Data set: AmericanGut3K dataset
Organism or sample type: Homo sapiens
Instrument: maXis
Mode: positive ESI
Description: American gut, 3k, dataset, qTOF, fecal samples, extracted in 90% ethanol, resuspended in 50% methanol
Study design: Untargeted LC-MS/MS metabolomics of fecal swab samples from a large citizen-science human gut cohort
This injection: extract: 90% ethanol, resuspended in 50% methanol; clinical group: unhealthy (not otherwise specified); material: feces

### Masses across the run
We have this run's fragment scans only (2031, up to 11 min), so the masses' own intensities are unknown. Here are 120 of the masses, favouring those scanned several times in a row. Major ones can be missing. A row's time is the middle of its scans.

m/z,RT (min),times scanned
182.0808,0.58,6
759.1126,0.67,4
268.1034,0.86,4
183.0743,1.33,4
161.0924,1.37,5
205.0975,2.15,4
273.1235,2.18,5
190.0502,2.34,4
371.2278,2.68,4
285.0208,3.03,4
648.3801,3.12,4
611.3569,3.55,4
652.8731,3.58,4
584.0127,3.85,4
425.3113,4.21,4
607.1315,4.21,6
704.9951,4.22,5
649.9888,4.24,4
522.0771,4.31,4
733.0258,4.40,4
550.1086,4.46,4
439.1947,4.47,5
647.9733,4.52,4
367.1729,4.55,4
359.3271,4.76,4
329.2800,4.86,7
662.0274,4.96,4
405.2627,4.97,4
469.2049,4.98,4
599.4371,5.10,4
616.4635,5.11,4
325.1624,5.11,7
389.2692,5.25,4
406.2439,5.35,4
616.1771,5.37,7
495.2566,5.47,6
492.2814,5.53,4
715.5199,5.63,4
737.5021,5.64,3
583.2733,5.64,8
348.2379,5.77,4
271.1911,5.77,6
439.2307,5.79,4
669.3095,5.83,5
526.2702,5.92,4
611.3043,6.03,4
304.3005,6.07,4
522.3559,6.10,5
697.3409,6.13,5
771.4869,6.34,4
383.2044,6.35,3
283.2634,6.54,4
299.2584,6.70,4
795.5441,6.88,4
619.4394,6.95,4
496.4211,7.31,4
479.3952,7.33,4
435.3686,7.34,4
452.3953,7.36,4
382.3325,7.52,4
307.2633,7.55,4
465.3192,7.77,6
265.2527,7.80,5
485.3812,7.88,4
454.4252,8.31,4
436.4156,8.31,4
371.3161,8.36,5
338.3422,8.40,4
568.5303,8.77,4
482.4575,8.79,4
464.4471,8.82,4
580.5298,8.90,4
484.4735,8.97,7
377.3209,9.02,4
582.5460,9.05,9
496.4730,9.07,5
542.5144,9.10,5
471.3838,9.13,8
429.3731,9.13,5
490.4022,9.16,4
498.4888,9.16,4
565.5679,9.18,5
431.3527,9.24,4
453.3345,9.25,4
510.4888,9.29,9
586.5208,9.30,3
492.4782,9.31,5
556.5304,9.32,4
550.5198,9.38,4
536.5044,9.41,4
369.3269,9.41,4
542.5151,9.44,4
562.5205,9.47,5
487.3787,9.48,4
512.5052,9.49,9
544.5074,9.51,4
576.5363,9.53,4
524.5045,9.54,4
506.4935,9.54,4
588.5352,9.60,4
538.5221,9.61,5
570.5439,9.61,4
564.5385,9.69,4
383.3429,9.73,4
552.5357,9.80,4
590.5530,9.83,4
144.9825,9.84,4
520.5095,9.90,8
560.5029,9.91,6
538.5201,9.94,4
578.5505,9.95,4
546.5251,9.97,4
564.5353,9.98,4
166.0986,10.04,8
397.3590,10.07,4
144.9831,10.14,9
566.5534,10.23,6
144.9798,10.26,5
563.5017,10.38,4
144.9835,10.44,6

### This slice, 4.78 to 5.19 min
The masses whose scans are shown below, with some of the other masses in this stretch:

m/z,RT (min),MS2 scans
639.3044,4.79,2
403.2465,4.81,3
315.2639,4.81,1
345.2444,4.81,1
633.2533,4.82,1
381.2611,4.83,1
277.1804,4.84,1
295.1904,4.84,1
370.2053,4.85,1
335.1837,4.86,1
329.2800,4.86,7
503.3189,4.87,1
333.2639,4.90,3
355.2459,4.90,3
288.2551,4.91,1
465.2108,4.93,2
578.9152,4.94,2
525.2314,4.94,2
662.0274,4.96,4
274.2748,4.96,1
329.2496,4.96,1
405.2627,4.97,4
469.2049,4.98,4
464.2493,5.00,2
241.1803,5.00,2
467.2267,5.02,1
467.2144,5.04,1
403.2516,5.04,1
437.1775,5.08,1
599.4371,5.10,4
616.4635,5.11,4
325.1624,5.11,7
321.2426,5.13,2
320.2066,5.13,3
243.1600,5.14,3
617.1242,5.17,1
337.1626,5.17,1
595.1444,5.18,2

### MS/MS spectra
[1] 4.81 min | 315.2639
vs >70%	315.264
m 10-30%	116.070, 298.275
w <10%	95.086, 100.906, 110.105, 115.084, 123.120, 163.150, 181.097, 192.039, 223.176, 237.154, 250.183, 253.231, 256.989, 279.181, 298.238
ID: Precursor loses NH3 to 298.238. Peaks explained: 298.238 C17H32NO3+, 116.070 C5H10NO2+, 95.086 C7H11+. Best ion formula, uncertain: C17H35N2O3+.

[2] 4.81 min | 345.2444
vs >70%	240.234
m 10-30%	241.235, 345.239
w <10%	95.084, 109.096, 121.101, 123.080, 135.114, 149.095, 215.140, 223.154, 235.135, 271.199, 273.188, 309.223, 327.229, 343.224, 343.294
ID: Best ion formula, uncertain: C22H33O3+. This scan alone may not settle the call. Much of the strong signal is not assigned to this ion.

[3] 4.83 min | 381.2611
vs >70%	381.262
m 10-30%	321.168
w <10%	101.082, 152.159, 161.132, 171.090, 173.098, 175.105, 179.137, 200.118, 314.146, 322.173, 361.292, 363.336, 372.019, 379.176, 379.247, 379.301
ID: By mass alone: 101.082 C3H9N4+.

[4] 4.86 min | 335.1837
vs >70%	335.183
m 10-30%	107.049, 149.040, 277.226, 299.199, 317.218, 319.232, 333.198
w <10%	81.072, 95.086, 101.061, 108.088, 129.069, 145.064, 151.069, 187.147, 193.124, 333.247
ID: Best ion formula, uncertain: C17H28NaO5+. This spectrum alone may not be enough to confirm it.

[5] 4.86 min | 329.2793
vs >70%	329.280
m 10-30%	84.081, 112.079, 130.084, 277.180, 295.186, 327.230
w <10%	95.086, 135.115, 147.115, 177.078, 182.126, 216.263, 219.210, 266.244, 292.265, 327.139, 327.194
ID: The ion is C18H37N2O3+. This scan alone may not settle the call.

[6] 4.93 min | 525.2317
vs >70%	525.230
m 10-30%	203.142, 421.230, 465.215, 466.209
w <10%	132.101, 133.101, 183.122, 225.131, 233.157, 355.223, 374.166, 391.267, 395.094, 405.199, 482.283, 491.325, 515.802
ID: Best ion formula, uncertain: C24H38NaO11+. This scan alone may not settle the call.

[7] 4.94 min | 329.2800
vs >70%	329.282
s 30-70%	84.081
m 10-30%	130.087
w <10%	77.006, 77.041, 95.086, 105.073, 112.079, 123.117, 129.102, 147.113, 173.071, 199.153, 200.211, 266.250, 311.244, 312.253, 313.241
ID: Precursor loses NH3 to 312.253. [M+H]+ of C18H36N2O3; a weak lead is Lys-C12:0, CCCCCCCCCCCC(=O)NC(CCCCN)C(=O)O or something close to it.
Possible structures for C18H36N2O3 [M+H]+ (probability):
Lys-C12:0, CCCCCCCCCCCC(=O)NC(CCCCN)C(=O)O (20%)
Lauroyl Lysine, CCCCCCCCCCCC(=O)NCCCCC(N)C(=O)O (8%)
other (72%)

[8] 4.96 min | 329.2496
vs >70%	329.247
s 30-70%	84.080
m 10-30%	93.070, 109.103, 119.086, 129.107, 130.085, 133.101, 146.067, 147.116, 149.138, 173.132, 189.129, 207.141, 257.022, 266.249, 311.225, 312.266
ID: By mass alone: 119.086 C9H11+, 93.070 C7H9+.

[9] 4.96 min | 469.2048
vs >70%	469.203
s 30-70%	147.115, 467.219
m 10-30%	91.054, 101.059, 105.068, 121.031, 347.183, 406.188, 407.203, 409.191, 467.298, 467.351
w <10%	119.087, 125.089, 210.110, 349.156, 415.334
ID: Best ion formula, uncertain: C21H34NaO10+.

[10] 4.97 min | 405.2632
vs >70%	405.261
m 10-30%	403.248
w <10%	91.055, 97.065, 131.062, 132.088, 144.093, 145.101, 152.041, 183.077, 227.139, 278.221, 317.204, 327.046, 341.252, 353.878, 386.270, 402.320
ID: By mass alone: 145.101 C11H13+, 97.065 C6H9O+.

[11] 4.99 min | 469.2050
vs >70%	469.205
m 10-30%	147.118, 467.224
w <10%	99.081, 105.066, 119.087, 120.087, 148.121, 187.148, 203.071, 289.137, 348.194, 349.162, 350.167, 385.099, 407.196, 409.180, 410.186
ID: Best ion formula, uncertain: C21H34NaO10+. This scan alone may not settle the call.

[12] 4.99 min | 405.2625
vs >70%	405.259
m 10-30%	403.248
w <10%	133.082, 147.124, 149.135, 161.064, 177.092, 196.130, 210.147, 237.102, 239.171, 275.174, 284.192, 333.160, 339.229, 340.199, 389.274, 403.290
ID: By mass alone: 147.124 C5H15N4O+.

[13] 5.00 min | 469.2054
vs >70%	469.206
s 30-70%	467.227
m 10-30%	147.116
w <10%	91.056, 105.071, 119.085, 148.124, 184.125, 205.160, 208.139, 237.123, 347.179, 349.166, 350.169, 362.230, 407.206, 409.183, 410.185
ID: Precursor loses C2H4O2 to 409.183. Best ion formula, uncertain: C21H34NaO10+. This scan alone may not settle the call.

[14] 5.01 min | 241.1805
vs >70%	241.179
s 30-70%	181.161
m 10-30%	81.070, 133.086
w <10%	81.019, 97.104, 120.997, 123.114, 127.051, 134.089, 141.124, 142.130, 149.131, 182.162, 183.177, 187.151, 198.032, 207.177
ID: The ion is C14H25O3+. This scan alone may not settle the call.

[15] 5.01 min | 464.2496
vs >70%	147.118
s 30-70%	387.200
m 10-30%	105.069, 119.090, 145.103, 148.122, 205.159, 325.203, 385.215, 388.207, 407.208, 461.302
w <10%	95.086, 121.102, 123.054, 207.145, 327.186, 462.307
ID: Fragments: 205.159 C14H21O+, 147.118 C11H15+, 105.069 C8H9+. Best ion formula, uncertain: C21H38NO10+.

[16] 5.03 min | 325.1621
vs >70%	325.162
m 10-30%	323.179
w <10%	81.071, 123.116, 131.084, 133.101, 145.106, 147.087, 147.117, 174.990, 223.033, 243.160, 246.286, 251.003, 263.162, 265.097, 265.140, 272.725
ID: Best ion formula, uncertain: C15H26NaO6+. This scan alone may not settle the call.

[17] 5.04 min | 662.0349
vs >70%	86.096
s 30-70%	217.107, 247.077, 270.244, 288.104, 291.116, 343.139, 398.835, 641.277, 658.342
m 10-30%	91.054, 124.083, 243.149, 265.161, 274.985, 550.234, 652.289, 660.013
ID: By mass alone: 91.054 C7H7+. Often a marker: 91.054 (benzyl or tropylium); isomers are possible.

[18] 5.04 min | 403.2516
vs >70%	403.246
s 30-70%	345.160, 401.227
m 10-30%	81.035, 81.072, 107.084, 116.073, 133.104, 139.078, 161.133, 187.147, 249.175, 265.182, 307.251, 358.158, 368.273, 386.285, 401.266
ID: By mass alone: 161.133 C12H17+.

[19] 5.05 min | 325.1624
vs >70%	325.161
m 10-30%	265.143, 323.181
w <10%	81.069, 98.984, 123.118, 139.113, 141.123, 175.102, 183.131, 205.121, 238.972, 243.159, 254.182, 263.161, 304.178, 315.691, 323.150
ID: Best ion formula, uncertain: C15H26NaO6+.

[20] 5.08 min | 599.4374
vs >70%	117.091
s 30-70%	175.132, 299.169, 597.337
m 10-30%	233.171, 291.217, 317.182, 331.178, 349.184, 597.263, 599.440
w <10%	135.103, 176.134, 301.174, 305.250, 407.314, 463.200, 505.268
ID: Fragments: 291.217 C15H31O5+, 175.132 C9H19O3+, 117.091 C6H13O2+. Tentatively PPG (10), CC(O)COC(C)COC(C)COC(C)COC(C)COC(C)COC(C)COC(C)COC(C)COC(C)CO (C30H62O11, [M+H]+).

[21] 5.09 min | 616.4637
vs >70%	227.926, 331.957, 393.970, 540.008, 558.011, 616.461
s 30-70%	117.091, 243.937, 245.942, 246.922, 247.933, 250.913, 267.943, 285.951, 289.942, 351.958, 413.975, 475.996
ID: Elutes with scan 20, and the two masses fit one molecule, C30H62O11, as [M+H]+ there and [M+NH4]+ here. So this ion is probably C30H66NO11+.

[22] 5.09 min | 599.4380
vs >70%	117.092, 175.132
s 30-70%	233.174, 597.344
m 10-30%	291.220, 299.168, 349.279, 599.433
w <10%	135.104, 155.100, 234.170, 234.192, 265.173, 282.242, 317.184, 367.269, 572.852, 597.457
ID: Peaks explained: 367.269 C18H39O7+, 117.092 C6H13O2+. Tentatively PPG (10), CC(O)COC(C)COC(C)COC(C)COC(C)COC(C)COC(C)COC(C)COC(C)COC(C)CO (C30H62O11, [M+H]+).

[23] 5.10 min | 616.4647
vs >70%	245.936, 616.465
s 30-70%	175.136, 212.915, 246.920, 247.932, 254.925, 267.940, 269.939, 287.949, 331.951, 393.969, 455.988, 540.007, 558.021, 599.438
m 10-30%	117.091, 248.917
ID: Appears at about the same time as scan 20, and the two masses fit one molecule, C30H62O11, as [M+H]+ there and [M+NH4]+ here. So this ion is probably C30H66NO11+.

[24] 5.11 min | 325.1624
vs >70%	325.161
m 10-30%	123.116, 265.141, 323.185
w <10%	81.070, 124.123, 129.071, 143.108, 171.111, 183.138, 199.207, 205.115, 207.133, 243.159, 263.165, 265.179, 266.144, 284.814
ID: Precursor loses C2H4O2 to 265.141. Best ion formula, uncertain: C15H26NaO6+. This scan alone may not settle the call.

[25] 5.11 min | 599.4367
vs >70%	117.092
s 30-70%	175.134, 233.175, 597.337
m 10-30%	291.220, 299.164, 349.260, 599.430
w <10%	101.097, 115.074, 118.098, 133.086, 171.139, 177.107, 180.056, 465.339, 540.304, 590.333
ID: The ion is C30H63O11+.

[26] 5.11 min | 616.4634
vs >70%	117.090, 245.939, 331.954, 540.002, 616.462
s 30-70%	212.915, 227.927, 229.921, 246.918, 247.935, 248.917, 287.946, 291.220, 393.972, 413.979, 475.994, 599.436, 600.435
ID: Elutes with scan 20, and together they fit one molecule, C30H62O11, as [M+H]+ there and [M+NH4]+ here. The ion is then C30H66NO11+.

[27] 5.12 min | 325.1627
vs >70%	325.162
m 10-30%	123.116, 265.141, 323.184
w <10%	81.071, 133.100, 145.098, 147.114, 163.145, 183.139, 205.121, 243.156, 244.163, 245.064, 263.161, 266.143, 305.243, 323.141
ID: Peaks explained: 265.141 C13H22NaO4+, 263.161 C14H24NaO3+, 243.156 C11H24NaO4+, 123.116 C9H15+. Ion C15H26NaO6+, likely [M+Na]+ of C15H26O6; structure open.
Possible structures for C15H26O6 [M+Na]+ (probability):
2,2-bis(acetyloxymethyl)heptyl acetate, CCCCCC(COC(C)=O)(COC(C)=O)COC(C)=O (8%)
(3,6-diacetyloxy-2,4-dimethylheptyl) acetate, CC(=O)OCC(C)C(OC(C)=O)C(C)CC(C)OC(C)=O (8%)
other (84%)

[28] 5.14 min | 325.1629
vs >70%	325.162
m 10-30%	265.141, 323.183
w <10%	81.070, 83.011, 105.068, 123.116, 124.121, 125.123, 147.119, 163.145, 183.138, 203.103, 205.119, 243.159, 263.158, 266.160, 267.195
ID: Best ion formula, uncertain: C15H26NaO6+. This scan alone may not settle the call.

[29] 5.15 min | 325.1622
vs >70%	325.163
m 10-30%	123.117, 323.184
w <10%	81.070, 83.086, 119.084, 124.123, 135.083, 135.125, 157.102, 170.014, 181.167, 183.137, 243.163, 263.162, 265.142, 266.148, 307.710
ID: Ion C15H26NaO6+, likely [M+Na]+ of C15H26O6; structure open.
Possible structures for C15H26O6 [M+Na]+ (probability):
2,2-bis(acetyloxymethyl)heptyl acetate, CCCCCC(COC(C)=O)(COC(C)=O)COC(C)=O (8%)
(3,6-diacetyloxy-2,4-dimethylheptyl) acetate, CC(=O)OCC(C)C(OC(C)=O)C(C)CC(C)OC(C)=O (8%)
other (84%)

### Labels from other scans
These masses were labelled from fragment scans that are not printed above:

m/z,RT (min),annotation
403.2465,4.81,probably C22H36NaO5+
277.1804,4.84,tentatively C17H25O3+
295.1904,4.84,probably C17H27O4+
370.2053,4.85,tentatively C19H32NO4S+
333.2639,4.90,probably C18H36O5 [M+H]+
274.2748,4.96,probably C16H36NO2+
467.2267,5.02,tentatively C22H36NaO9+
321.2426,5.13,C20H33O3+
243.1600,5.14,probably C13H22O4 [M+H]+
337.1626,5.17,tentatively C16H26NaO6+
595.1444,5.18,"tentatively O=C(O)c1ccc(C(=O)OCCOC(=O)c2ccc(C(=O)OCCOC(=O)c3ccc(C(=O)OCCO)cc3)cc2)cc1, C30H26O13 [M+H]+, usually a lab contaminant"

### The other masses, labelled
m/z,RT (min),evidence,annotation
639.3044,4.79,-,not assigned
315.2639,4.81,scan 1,tentatively C17H35N2O3+
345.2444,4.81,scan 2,tentatively C22H33O3+ (the spectrum may be mixed)
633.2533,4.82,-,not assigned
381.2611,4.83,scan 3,not assigned
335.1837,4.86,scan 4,tentatively C17H28NaO5+
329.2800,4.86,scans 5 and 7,"tentatively Lys-C12:0 or an isomer, C18H36N2O3 [M+H]+"
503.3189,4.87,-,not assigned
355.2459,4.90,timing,probably [M+Na]+ of the molecule that gives 333.2639 (C18H36O5)
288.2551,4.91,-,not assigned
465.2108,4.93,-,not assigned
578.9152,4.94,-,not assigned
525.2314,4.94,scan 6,tentatively C24H38NaO11+
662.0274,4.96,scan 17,not assigned
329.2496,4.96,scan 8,not assigned
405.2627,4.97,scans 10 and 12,not assigned
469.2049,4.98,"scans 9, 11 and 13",tentatively C21H34NaO10+
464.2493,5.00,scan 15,tentatively C21H38NO10+
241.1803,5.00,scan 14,probably C14H25O3+
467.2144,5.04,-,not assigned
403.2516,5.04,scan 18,not assigned
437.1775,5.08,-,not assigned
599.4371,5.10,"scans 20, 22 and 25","tentatively PPG (10), C30H62O11 [M+H]+, usually a lab contaminant"
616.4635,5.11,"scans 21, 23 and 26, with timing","probably [M+NH4]+ of the molecule that gives 599.4371 (tentatively PPG (10)), usually a lab contaminant"
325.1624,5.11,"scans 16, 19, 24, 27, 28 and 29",probably C15H26O6 [M+Na]+
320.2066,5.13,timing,probably [M+NH4]+ of the molecule that gives 325.1624 (C15H26O6)
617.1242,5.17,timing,"probably [M+Na]+ of the molecule that gives 595.1444 (C30H26O13), usually a lab contaminant"

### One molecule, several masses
- At 4.90 min, 2 masses probably come from one molecule, C18H36O5: 333.2639 [M+H]+ and 355.2459 [M+Na]+.
- At 5.10 min, 2 masses probably come from one molecule, tentatively PPG (10) (C30H62O11), usually a lab contaminant: 599.4371 [M+H]+ and 616.4635 [M+NH4]+.
- At 5.11 min, 2 masses probably come from one molecule, C15H26O6: 325.1624 [M+Na]+ and 320.2066 [M+NH4]+.
- At 5.18 min, 2 masses probably come from one molecule, tentatively O=C(O)c1ccc(C(=O)OCCOC(=O)c2ccc(C(=O)OCCOC(=O)c3ccc(C(=O)OCCO)cc3)cc2)cc1 (C30H26O13), usually a lab contaminant: 595.1444 [M+H]+ and 617.1242 [M+Na]+.